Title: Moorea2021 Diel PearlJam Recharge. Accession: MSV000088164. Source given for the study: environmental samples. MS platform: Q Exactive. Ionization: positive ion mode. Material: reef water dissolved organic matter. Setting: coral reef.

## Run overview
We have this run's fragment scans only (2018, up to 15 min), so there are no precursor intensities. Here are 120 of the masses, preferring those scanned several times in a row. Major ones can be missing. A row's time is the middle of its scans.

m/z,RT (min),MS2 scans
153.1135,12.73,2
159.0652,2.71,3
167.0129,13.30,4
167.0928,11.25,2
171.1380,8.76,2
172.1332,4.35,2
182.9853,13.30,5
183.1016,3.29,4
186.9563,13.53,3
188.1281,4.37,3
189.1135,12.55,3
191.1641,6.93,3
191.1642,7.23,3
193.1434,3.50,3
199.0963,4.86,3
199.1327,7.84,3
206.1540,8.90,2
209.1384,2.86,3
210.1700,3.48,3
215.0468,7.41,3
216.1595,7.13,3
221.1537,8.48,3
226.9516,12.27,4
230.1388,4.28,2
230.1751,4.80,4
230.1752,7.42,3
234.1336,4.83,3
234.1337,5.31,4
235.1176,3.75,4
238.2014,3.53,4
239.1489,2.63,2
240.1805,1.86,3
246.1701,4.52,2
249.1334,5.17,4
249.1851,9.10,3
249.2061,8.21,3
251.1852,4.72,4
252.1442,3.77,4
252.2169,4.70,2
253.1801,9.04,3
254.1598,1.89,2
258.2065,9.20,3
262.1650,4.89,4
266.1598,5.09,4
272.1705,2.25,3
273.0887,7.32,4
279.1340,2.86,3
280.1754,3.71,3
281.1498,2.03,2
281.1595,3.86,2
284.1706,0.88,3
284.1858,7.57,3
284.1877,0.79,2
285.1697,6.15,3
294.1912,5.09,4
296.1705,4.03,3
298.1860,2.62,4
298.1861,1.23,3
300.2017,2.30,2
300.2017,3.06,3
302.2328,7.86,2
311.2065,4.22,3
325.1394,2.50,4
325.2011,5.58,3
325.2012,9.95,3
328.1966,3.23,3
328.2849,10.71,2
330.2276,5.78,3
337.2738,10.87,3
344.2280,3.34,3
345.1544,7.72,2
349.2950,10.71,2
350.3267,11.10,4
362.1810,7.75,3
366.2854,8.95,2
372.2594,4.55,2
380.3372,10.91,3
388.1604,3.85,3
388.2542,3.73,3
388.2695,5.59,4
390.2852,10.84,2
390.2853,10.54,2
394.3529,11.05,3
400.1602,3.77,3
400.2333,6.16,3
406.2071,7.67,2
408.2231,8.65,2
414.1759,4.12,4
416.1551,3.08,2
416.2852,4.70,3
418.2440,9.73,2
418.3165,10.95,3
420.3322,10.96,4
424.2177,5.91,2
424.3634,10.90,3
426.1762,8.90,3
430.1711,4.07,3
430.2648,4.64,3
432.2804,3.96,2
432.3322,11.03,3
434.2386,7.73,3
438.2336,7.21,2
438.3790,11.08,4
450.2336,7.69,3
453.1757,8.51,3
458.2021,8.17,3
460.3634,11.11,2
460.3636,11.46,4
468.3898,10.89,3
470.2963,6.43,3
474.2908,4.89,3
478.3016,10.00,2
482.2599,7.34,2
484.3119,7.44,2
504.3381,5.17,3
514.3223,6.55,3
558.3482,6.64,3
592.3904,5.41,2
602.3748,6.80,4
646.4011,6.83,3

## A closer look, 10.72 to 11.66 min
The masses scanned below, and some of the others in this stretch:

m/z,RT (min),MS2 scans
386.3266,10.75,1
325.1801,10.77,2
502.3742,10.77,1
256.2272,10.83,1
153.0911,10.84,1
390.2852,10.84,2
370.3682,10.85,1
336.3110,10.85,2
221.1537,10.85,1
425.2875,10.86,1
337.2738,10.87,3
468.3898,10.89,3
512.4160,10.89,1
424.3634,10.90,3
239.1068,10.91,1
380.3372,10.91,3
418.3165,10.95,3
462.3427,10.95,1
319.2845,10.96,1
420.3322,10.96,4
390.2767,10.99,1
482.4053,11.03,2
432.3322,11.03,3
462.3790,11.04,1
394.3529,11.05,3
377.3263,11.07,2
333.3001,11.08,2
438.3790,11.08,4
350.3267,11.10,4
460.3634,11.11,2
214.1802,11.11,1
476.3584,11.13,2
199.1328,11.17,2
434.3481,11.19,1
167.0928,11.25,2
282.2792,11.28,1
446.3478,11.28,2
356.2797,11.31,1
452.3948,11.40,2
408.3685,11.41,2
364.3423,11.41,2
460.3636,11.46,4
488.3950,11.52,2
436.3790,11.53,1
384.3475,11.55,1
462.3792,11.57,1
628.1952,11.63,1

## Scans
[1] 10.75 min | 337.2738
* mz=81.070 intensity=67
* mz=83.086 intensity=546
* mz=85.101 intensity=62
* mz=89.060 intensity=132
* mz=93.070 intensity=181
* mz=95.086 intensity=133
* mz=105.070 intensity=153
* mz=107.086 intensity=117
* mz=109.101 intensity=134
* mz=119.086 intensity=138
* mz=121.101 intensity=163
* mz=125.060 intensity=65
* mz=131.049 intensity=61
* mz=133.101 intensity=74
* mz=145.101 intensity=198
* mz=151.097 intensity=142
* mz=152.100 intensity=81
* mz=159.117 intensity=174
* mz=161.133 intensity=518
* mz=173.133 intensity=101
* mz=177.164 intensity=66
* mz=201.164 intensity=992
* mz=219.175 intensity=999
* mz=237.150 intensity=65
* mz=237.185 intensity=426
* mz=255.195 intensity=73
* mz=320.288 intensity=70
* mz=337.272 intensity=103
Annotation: C21H37O3+; most likely C21H36O3 as [M+H]+. No structure assigned. Estimated probability 0.78.
Peaks:
  81.070: C6H9+
  83.086: C6H11+
  85.101: C6H13+
  93.070: C7H9+
  95.086: C7H11+
  105.070: C8H9+
  107.086: C8H11+
  109.101: C8H13+
  119.086: C9H11+
  121.101: C9H13+
  125.060: C7H9O2+
  131.049: C9H7O+
  133.101: C10H13+
  145.101: C11H13+
  159.117: C12H15+
  161.133: C12H17+
  173.133: C13H17+
  177.164: C13H21+
  219.175: C15H23O+
  237.185: C15H25O2+
  255.195: C15H27O3+
  337.272: precursor

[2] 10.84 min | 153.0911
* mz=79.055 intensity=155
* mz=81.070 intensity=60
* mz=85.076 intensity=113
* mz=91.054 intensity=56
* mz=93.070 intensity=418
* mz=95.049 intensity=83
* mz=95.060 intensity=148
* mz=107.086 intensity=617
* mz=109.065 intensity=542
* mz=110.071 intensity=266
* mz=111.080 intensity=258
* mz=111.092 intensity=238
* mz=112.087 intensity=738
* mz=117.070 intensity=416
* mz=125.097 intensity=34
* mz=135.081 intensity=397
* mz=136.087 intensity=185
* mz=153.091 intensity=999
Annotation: Ion formula C9H13O2+; adduct and structure open. Estimated probability 1.00.
Peaks:
  79.055: C6H7+
  81.070: C6H9+
  91.054: C7H7+
  93.070: C7H9+
  95.049: C6H7O+
  107.086: C8H11+
  109.065: C7H9O+
  111.080: C7H11O+
  117.070: C9H9+
  125.097: C8H13O+
  135.081: C9H11O+
  153.091: precursor

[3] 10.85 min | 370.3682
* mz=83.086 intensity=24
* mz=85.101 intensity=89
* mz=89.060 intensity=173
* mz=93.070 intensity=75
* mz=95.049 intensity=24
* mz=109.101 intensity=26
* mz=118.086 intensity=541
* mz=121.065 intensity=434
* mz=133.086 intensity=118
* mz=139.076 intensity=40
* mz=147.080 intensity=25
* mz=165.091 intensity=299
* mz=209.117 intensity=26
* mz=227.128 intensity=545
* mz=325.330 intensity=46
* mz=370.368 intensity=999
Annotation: Fragments with one fitting formula: 133.086 C6H13O3+, 121.065 C8H9O+, 118.086 C5H12NO2+, 93.070 C7H9+, 89.060 C4H9O2+, 85.101 C6H13+.

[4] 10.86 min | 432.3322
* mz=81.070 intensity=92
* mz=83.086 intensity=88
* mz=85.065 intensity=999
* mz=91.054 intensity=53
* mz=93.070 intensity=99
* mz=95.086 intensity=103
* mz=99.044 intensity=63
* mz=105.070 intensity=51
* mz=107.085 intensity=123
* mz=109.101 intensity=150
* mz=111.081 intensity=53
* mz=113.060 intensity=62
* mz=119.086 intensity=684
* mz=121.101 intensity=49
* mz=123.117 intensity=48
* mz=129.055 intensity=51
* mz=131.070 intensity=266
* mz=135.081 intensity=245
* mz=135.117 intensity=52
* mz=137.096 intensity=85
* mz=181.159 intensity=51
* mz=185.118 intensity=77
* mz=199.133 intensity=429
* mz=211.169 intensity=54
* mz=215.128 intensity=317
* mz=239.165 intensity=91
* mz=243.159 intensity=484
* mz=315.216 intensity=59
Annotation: Ion formula probably C23H46NO6+. This scan alone may not settle the call. Estimated probability 0.72.
Peaks:
  81.070: C6H9+
  83.086: C6H11+
  85.065: C5H9O+
  91.054: C7H7+
  93.070: C7H9+
  95.086: C7H11+
  99.044: C5H7O2+
  105.070: C8H9+
  107.085: C8H11+
  109.101: C8H13+
  111.081: C7H11O+
  113.060: C6H9O2+
  119.086: C9H11+
  121.101: C9H13+
  123.117: C9H15+
  129.055: C6H9O3+
  131.070: C6H11O3+
  135.081: C9H11O+
  135.117: C10H15+
  137.096: C9H13O+
  181.159: C12H21O+
  185.118: C10H17O3+
  199.133: C11H19O3+
  211.169: C13H23O2+
  215.128: C11H19O4+
  243.159: C13H23O4+
  315.216: C17H31O5+

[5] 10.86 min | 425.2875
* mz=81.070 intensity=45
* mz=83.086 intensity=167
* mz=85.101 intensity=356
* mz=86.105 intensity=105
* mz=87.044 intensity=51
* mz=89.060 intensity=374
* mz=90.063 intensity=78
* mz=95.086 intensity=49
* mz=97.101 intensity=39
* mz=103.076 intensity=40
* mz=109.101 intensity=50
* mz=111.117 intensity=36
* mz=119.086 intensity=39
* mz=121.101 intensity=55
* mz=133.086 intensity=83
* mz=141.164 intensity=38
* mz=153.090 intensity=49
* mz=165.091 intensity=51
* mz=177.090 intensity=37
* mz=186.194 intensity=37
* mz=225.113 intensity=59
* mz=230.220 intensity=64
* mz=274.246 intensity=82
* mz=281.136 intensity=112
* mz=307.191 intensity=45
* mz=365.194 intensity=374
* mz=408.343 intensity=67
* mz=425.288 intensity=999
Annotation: Tentatively Span 40, CCCCCCCCCCCCCCCC(=O)OCC(O)C1OCC(O)C1O or a related isomer (C22H42O6, [M+Na]+). Estimated probability 0.62. Class: Fatty Acyls.
Peaks:
  81.070: C6H9+
  83.086: C6H11+
  85.101: C6H13+
  87.044: C4H7O2+
  95.086: C7H11+
  97.101: C7H13+
  103.076: C5H11O2+
  109.101: C8H13+
  111.117: C8H15+
  119.086: C9H11+
  121.101: C9H13+
  141.164: C10H21+
  153.090: C9H13O2+
  165.091: C10H13O2+
  177.090: C11H13O2+
  225.113: C12H17O4+
  281.136: C13H22NaO5+
  425.288: precursor

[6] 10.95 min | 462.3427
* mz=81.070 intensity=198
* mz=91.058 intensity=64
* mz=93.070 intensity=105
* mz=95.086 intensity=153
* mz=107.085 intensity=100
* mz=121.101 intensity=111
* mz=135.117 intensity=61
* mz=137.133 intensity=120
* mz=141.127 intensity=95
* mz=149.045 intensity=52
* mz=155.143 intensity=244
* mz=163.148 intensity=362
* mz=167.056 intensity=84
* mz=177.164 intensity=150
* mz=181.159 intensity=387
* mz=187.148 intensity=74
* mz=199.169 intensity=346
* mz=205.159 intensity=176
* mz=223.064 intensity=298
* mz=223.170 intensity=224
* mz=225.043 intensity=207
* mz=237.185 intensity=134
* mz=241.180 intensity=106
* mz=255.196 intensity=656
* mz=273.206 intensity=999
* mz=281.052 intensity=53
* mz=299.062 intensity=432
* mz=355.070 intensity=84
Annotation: C24H48NO7+; most likely C24H44O7 as [M+NH4]+. No structure assigned. Estimated probability 0.86.
Peaks:
  81.070: C6H9+
  93.070: C7H9+
  95.086: C7H11+
  107.085: C8H11+
  121.101: C9H13+
  135.117: C10H15+
  137.133: C10H17+
  141.127: C9H17O+
  149.045: C5H9O5+
  155.143: C10H19O+
  163.148: C12H19+
  167.056: C5H11O6+
  177.164: C13H21+
  181.159: C12H21O+
  187.148: C14H19+
  199.169: C12H23O2+
  205.159: C14H21O+
  223.170: C14H23O2+
  237.185: C15H25O2+
  241.180: C14H25O3+
  255.196: C15H27O3+
  273.206: C15H29O4+

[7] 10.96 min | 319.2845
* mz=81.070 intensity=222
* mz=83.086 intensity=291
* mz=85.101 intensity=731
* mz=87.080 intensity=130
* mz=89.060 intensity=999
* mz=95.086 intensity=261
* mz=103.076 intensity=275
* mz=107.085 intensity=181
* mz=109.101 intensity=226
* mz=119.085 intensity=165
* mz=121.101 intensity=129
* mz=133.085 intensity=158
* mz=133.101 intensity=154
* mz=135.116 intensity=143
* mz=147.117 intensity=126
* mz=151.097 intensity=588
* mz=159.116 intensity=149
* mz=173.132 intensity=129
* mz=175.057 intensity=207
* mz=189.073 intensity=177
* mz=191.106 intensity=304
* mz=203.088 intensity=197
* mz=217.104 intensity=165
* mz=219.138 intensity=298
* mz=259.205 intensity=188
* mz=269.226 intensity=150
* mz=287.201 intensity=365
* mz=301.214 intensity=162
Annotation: Tentatively Triethylene Glycol Monododecyl Ether, CCCCCCCCCCCCOCCOCCOCCO or a related isomer (C18H38O4, [M+H]+). Estimated probability 0.53.
Peaks:
  81.070: C6H9+
  83.086: C6H11+
  85.101: C6H13+
  87.080: C5H11O+
  95.086: C7H11+
  103.076: C5H11O2+
  107.085: C8H11+
  109.101: C8H13+
  119.085: C9H11+
  121.101: C9H13+
  133.101: C10H13+
  135.116: C10H15+
  147.117: C11H15+
  151.097: C6H15O4+

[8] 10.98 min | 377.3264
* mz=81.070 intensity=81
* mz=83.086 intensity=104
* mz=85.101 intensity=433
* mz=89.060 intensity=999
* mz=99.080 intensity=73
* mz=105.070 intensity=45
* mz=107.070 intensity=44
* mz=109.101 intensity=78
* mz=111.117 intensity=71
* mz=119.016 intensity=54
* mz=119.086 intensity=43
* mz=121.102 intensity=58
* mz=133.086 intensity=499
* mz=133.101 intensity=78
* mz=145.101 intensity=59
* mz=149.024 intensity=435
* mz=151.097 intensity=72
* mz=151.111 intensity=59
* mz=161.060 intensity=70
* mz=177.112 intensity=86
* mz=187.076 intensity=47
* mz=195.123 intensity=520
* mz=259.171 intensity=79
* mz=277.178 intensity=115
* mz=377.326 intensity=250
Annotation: Tentatively 2-[2-[2-(2-tridecoxyethoxy)ethoxy]ethoxy]ethanol, CCCCCCCCCCCCCOCCOCCOCCOCCO or a related isomer (C21H44O5, [M+H]+). Estimated probability 0.59. Class: Organooxygen compounds.
Peaks:
  81.070: C6H9+
  83.086: C6H11+
  85.101: C6H13+
  99.080: C6H11O+
  105.070: C8H9+
  107.070: C4H11O3+
  109.101: C8H13+
  111.117: C8H15+
  119.086: C9H11+
  121.102: C9H13+
  133.101: C10H13+
  145.101: C11H13+
  151.097: C6H15O4+
  195.123: C8H19O5+
  377.326: precursor

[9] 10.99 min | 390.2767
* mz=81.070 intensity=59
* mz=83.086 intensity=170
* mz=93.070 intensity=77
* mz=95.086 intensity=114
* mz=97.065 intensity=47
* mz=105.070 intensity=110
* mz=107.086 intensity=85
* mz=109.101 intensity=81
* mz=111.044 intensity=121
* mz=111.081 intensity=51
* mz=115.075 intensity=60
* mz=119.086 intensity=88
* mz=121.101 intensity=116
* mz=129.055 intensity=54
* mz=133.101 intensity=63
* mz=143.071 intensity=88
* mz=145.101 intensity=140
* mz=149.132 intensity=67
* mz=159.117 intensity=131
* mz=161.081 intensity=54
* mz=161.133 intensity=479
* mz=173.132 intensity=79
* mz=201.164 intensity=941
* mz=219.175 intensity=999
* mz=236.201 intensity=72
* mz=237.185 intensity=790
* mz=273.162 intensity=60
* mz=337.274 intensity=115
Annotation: Formula candidates: C20H41NO4P+ 0.30; C22H36N3O3+ 0.11. Fragments with one fitting formula: 173.132 C13H17+, 161.133 C12H17+, 161.081 C7H13O4+, 159.117 C12H15+, 149.132 C11H17+, 145.101 C11H13+, 143.071 C7H11O3+, 133.101 C10H13+, 129.055 C6H9O3+, 121.101 C9H13+, 119.086 C9H11+, 115.075 C6H11O2+, 111.081 C7H11O+, 111.044 C6H7O2+, 109.101 C8H13+, 107.086 C8H11+, 105.070 C8H9+, 95.086 C7H11+, 93.070 C7H9+, 83.086 C6H11+, 81.070 C6H9+.

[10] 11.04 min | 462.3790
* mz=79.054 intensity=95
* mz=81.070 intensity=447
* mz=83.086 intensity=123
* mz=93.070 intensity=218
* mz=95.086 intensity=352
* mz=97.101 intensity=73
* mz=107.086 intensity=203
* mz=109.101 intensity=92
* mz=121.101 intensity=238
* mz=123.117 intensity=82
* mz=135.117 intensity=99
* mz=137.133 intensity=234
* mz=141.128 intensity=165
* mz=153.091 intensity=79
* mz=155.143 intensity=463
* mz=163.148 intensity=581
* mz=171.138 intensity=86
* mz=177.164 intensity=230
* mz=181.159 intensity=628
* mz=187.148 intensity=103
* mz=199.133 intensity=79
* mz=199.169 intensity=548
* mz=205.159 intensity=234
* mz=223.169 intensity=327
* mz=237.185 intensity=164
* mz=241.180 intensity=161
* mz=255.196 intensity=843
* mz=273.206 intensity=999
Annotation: Formula candidates: C25H52NO6+ 0.79. If right, neutral C25H48O6, [M+NH4]+. If C25H52NO6+: assigned ions: 273.206 C15H29O4+, 241.180 C14H25O3+, 237.185 C15H25O2+, 223.169 C14H23O2+, 205.159 C14H21O+, 199.169 C12H23O2+, 199.133 C11H19O3+, 187.148 C14H19+, 181.159 C12H21O+, 177.164 C13H21+, 171.138 C10H19O2+, 163.148 C12H19+, 155.143 C10H19O+, 153.091 C9H13O2+, 141.128 C9H17O+, 137.133 C10H17+, 135.117 C10H15+, 123.117 C9H15+, 121.101 C9H13+, 109.101 C8H13+, 107.086 C8H11+, 97.101 C7H13+, 95.086 C7H11+, 93.070 C7H9+, 83.086 C6H11+, 81.070 C6H9+, 79.054 C6H7+.

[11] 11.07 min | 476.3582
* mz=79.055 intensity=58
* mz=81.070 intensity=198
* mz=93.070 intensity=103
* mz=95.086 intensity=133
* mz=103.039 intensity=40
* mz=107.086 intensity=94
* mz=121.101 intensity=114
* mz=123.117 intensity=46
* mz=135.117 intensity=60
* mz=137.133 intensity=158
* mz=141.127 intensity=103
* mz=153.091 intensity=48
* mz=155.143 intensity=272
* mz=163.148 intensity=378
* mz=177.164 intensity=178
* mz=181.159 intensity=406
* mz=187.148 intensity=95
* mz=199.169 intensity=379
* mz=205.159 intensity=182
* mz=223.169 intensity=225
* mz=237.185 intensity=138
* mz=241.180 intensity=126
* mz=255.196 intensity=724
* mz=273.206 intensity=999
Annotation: C25H50NO7+; most likely C25H46O7 as [M+NH4]+. No structure assigned. Estimated probability 0.80.
Peaks:
  79.055: C6H7+
  81.070: C6H9+
  93.070: C7H9+
  95.086: C7H11+
  103.039: C4H7O3+
  107.086: C8H11+
  121.101: C9H13+
  123.117: C9H15+
  135.117: C10H15+
  137.133: C10H17+
  141.127: C9H17O+
  153.091: C9H13O2+
  155.143: C10H19O+
  163.148: C12H19+
  177.164: C13H21+
  181.159: C12H21O+
  187.148: C14H19+
  199.169: C12H23O2+
  205.159: C14H21O+
  223.169: C14H23O2+
  237.185: C15H25O2+
  241.180: C14H25O3+
  255.196: C15H27O3+
  273.206: C15H29O4+

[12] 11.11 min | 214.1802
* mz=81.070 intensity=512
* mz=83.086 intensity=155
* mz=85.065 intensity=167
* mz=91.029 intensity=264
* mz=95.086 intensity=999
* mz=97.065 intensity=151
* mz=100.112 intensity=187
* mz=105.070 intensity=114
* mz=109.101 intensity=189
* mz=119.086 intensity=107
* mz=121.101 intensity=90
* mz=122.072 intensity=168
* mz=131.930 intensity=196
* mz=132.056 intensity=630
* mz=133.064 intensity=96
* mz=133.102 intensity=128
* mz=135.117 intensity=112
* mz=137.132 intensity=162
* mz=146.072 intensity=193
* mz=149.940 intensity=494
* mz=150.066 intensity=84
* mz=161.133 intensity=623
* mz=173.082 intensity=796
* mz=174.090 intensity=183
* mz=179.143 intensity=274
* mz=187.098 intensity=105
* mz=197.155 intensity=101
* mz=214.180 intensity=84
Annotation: Ion formula probably C12H24NO2+. Estimated probability 0.88.
Peaks:
  81.070: C6H9+
  83.086: C6H11+
  85.065: C5H9O+
  95.086: C7H11+
  97.065: C6H9O+
  100.112: C6H14N+
  105.070: C8H9+
  109.101: C8H13+
  119.086: C9H11+
  121.101: C9H13+
  133.102: C10H13+
  135.117: C10H15+
  137.132: C10H17+
  161.133: C12H17+
  179.143: C12H19O+
  214.180: precursor

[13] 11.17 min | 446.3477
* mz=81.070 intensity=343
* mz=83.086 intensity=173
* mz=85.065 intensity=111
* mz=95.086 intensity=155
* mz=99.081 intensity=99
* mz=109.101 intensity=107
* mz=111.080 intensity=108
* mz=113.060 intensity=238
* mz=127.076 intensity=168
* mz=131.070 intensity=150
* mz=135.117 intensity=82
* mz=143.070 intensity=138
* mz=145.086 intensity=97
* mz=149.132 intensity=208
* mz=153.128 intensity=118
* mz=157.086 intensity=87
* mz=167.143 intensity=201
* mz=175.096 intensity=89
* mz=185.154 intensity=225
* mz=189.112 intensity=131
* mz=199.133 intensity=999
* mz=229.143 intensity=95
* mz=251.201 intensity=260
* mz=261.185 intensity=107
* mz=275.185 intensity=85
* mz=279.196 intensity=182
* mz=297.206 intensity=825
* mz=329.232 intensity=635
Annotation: C24H48NO6+; most likely C24H44O6 as [M+NH4]+. No structure assigned. This scan alone may not settle the call. Estimated probability 0.76.
Peaks:
  81.070: C6H9+
  83.086: C6H11+
  85.065: C5H9O+
  95.086: C7H11+
  99.081: C6H11O+
  109.101: C8H13+
  111.080: C7H11O+
  113.060: C6H9O2+
  127.076: C7H11O2+
  131.070: C6H11O3+
  135.117: C10H15+
  143.070: C7H11O3+
  145.086: C7H13O3+
  149.132: C11H17+
  153.128: C10H17O+
  157.086: C8H13O3+
  167.143: C11H19O+
  175.096: C8H15O4+
  185.154: C11H21O2+
  189.112: C9H17O4+
  199.133: C11H19O3+
  229.143: C12H21O4+
  275.185: C14H27O5+
  329.232: C18H33O5+

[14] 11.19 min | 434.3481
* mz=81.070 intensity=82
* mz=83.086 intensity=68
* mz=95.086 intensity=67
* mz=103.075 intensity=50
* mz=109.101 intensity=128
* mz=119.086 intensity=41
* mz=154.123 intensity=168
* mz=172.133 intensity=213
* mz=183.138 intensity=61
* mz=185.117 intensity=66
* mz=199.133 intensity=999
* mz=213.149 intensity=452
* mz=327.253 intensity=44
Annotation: Ion formula probably C23H48NO6+. This scan alone may not settle the call. Estimated probability 0.76.
Peaks:
  81.070: C6H9+
  83.086: C6H11+
  95.086: C7H11+
  103.075: C5H11O2+
  109.101: C8H13+
  119.086: C9H11+
  154.123: C9H16NO+
  172.133: C9H18NO2+
  183.138: C11H19O2+
  185.117: C10H17O3+
  199.133: C11H19O3+
  213.149: C12H21O3+

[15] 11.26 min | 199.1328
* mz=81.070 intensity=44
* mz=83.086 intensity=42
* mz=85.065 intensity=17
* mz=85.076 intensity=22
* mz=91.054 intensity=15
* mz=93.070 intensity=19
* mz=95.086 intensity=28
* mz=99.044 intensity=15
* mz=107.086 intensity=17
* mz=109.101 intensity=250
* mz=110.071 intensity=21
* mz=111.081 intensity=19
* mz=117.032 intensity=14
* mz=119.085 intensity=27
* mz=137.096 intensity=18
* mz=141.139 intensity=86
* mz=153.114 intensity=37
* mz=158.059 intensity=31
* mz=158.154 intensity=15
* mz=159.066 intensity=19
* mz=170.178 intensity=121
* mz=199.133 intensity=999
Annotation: Ion formula probably C11H19O3+. Estimated probability 0.59.
Peaks:
  81.070: C6H9+
  83.086: C6H11+
  85.065: C5H9O+
  91.054: C7H7+
  93.070: C7H9+
  95.086: C7H11+
  99.044: C5H7O2+
  107.086: C8H11+
  109.101: C8H13+
  111.081: C7H11O+
  119.085: C9H11+
  137.096: C9H13O+
  199.133: precursor

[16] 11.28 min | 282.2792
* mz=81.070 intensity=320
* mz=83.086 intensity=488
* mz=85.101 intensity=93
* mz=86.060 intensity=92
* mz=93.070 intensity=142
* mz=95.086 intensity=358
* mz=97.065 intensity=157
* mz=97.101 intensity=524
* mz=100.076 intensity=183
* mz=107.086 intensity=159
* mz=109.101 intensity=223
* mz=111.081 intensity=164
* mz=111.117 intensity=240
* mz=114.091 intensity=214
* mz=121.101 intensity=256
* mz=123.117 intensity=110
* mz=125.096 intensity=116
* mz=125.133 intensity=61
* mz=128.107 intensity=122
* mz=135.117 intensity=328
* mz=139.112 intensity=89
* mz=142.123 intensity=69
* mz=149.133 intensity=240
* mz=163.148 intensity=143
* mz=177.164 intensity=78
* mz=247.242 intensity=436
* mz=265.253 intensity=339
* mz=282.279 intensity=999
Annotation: A weak lead: FA 18:1 amide, C18H35NO, [M+H]+. Estimated probability 0.64.
Peaks:
  81.070: C6H9+
  83.086: C6H11+
  85.101: C6H13+
  86.060: C4H8NO+
  93.070: C7H9+
  95.086: C7H11+
  97.065: C6H9O+
  97.101: C7H13+
  100.076: C5H10NO+
  107.086: C8H11+
  109.101: C8H13+
  111.081: C7H11O+
  111.117: C8H15+
  114.091: C6H12NO+
  121.101: C9H13+
  123.117: C9H15+
  125.096: C8H13O+
  125.133: C9H17+
  128.107: C7H14NO+
  135.117: C10H15+
  139.112: C9H15O+
  142.123: C8H16NO+
  149.133: C11H17+
  247.242: C18H31+
  265.253: C18H33O+
  282.279: precursor

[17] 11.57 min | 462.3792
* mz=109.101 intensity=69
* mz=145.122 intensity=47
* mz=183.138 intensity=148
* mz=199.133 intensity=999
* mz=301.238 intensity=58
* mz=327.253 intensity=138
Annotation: Ion formula probably C25H52NO6+. Estimated probability 0.59.
Peaks:
  109.101: C8H13+
  145.122: C8H17O2+
  183.138: C11H19O2+
  199.133: C11H19O3+
  301.238: C17H33O4+

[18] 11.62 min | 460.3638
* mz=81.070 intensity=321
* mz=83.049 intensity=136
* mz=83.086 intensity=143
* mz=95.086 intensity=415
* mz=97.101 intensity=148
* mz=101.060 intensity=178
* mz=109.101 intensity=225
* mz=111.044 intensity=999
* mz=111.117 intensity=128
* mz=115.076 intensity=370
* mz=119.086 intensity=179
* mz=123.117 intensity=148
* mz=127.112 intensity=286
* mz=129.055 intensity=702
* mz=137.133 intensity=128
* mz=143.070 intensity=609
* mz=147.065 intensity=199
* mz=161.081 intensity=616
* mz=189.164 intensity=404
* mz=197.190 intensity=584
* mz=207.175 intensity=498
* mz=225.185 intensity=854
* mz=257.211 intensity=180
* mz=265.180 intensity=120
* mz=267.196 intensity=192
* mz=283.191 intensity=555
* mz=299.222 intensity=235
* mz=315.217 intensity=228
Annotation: C25H50NO6+; most likely C25H46O6 as [M+NH4]+. No structure assigned. Estimated probability 0.85.
Peaks:
  81.070: C6H9+
  83.049: C5H7O+
  83.086: C6H11+
  95.086: C7H11+
  97.101: C7H13+
  101.060: C5H9O2+
  109.101: C8H13+
  111.044: C6H7O2+
  111.117: C8H15+
  115.076: C6H11O2+
  119.086: C9H11+
  123.117: C9H15+
  127.112: C8H15O+
  129.055: C6H9O3+
  137.133: C10H17+
  143.070: C7H11O3+
  147.065: C6H11O4+
  161.081: C7H13O4+
  189.164: C14H21+
  197.190: C13H25O+
  207.175: C14H23O+
  225.185: C14H25O2+
  257.211: C15H29O3+
  299.222: C17H31O4+
  315.217: C17H31O5+

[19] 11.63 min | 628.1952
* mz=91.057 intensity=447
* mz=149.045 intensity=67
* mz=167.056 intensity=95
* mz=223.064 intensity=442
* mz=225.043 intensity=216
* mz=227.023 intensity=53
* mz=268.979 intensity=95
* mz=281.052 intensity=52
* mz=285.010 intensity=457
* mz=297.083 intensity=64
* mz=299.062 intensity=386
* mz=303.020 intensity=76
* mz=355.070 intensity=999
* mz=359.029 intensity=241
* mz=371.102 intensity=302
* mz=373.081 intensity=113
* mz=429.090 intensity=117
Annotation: Reads as siloxane background ion. Estimated probability 0.95.

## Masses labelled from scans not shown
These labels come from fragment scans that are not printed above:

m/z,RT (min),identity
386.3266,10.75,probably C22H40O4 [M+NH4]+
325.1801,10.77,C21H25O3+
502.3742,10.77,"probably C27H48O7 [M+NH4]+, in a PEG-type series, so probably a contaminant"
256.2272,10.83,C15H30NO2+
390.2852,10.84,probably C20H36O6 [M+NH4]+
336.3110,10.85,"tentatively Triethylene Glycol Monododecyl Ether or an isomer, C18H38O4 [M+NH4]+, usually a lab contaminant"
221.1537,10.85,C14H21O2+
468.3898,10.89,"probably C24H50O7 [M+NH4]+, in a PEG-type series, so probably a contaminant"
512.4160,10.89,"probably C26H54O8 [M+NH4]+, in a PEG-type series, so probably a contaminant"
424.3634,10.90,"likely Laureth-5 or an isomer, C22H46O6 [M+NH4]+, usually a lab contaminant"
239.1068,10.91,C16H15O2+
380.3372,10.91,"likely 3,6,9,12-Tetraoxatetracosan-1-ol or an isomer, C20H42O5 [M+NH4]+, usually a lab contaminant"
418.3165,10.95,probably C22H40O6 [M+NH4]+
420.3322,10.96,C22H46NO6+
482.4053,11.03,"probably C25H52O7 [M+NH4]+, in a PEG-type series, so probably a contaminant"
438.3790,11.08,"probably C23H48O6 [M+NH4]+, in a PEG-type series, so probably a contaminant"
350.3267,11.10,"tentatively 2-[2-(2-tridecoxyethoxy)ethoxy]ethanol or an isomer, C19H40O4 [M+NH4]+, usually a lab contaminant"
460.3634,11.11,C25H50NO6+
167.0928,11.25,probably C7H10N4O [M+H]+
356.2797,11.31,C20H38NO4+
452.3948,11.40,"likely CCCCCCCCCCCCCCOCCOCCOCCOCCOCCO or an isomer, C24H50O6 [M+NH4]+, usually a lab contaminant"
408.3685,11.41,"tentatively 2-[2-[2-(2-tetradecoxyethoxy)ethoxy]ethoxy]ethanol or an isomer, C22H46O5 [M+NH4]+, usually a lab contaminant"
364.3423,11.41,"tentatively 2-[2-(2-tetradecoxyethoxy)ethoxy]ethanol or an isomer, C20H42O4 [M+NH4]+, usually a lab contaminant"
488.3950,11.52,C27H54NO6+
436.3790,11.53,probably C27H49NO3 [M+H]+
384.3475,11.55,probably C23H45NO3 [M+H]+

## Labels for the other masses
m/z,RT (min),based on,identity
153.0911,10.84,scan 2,C9H13O2+
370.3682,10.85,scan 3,not assigned
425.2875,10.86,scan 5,"tentatively Span 40 or an isomer, C22H42O6 [M+Na]+, usually a lab contaminant"
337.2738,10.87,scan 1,probably C21H36O3 [M+H]+
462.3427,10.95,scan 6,probably C24H44O7 [M+NH4]+
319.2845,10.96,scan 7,"tentatively Triethylene Glycol Monododecyl Ether or an isomer, C18H38O4 [M+H]+, usually a lab contaminant"
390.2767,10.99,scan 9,not assigned
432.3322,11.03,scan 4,tentatively C23H46NO6+
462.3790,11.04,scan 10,not assigned
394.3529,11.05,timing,"probably [M+NH4]+ of the molecule that gives 377.3263 (C21H44O5), usually a lab contaminant"
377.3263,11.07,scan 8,"tentatively 2-[2-[2-(2-tridecoxyethoxy)ethoxy]ethoxy]ethanol or an isomer, C21H44O5 [M+H]+, usually a lab contaminant"
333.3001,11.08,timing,"probably [M+H]+ of the molecule that gives 350.3267 (tentatively 2-[2-(2-tridecoxyethoxy)ethoxy]ethanol or an isomer), usually a lab contaminant"
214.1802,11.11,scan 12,tentatively C12H24NO2+
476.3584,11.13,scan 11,probably C25H46O7 [M+NH4]+
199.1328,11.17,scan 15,tentatively C11H19O3+
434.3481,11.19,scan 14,tentatively C23H48NO6+
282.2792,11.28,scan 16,"tentatively FA 18:1 amide, C18H35NO [M+H]+, usually a lab contaminant"
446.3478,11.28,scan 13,probably C24H44O6 [M+NH4]+
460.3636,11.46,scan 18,probably C25H46O6 [M+NH4]+
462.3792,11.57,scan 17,tentatively C25H52NO6+
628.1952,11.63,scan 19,probably a siloxane background ion

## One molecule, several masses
- At 11.07 min, 2 masses probably come from one molecule, tentatively 2-[2-[2-(2-tridecoxyethoxy)ethoxy]ethoxy]ethanol or an isomer (C21H44O5), usually a lab contaminant: 377.3263 [M+H]+ and 394.3529 [M+NH4]+.
- At 11.10 min, 2 masses probably come from one molecule, tentatively 2-[2-(2-tridecoxyethoxy)ethoxy]ethanol or an isomer (C19H40O4), usually a lab contaminant: 350.3267 [M+NH4]+ and 333.3001 [M+H]+.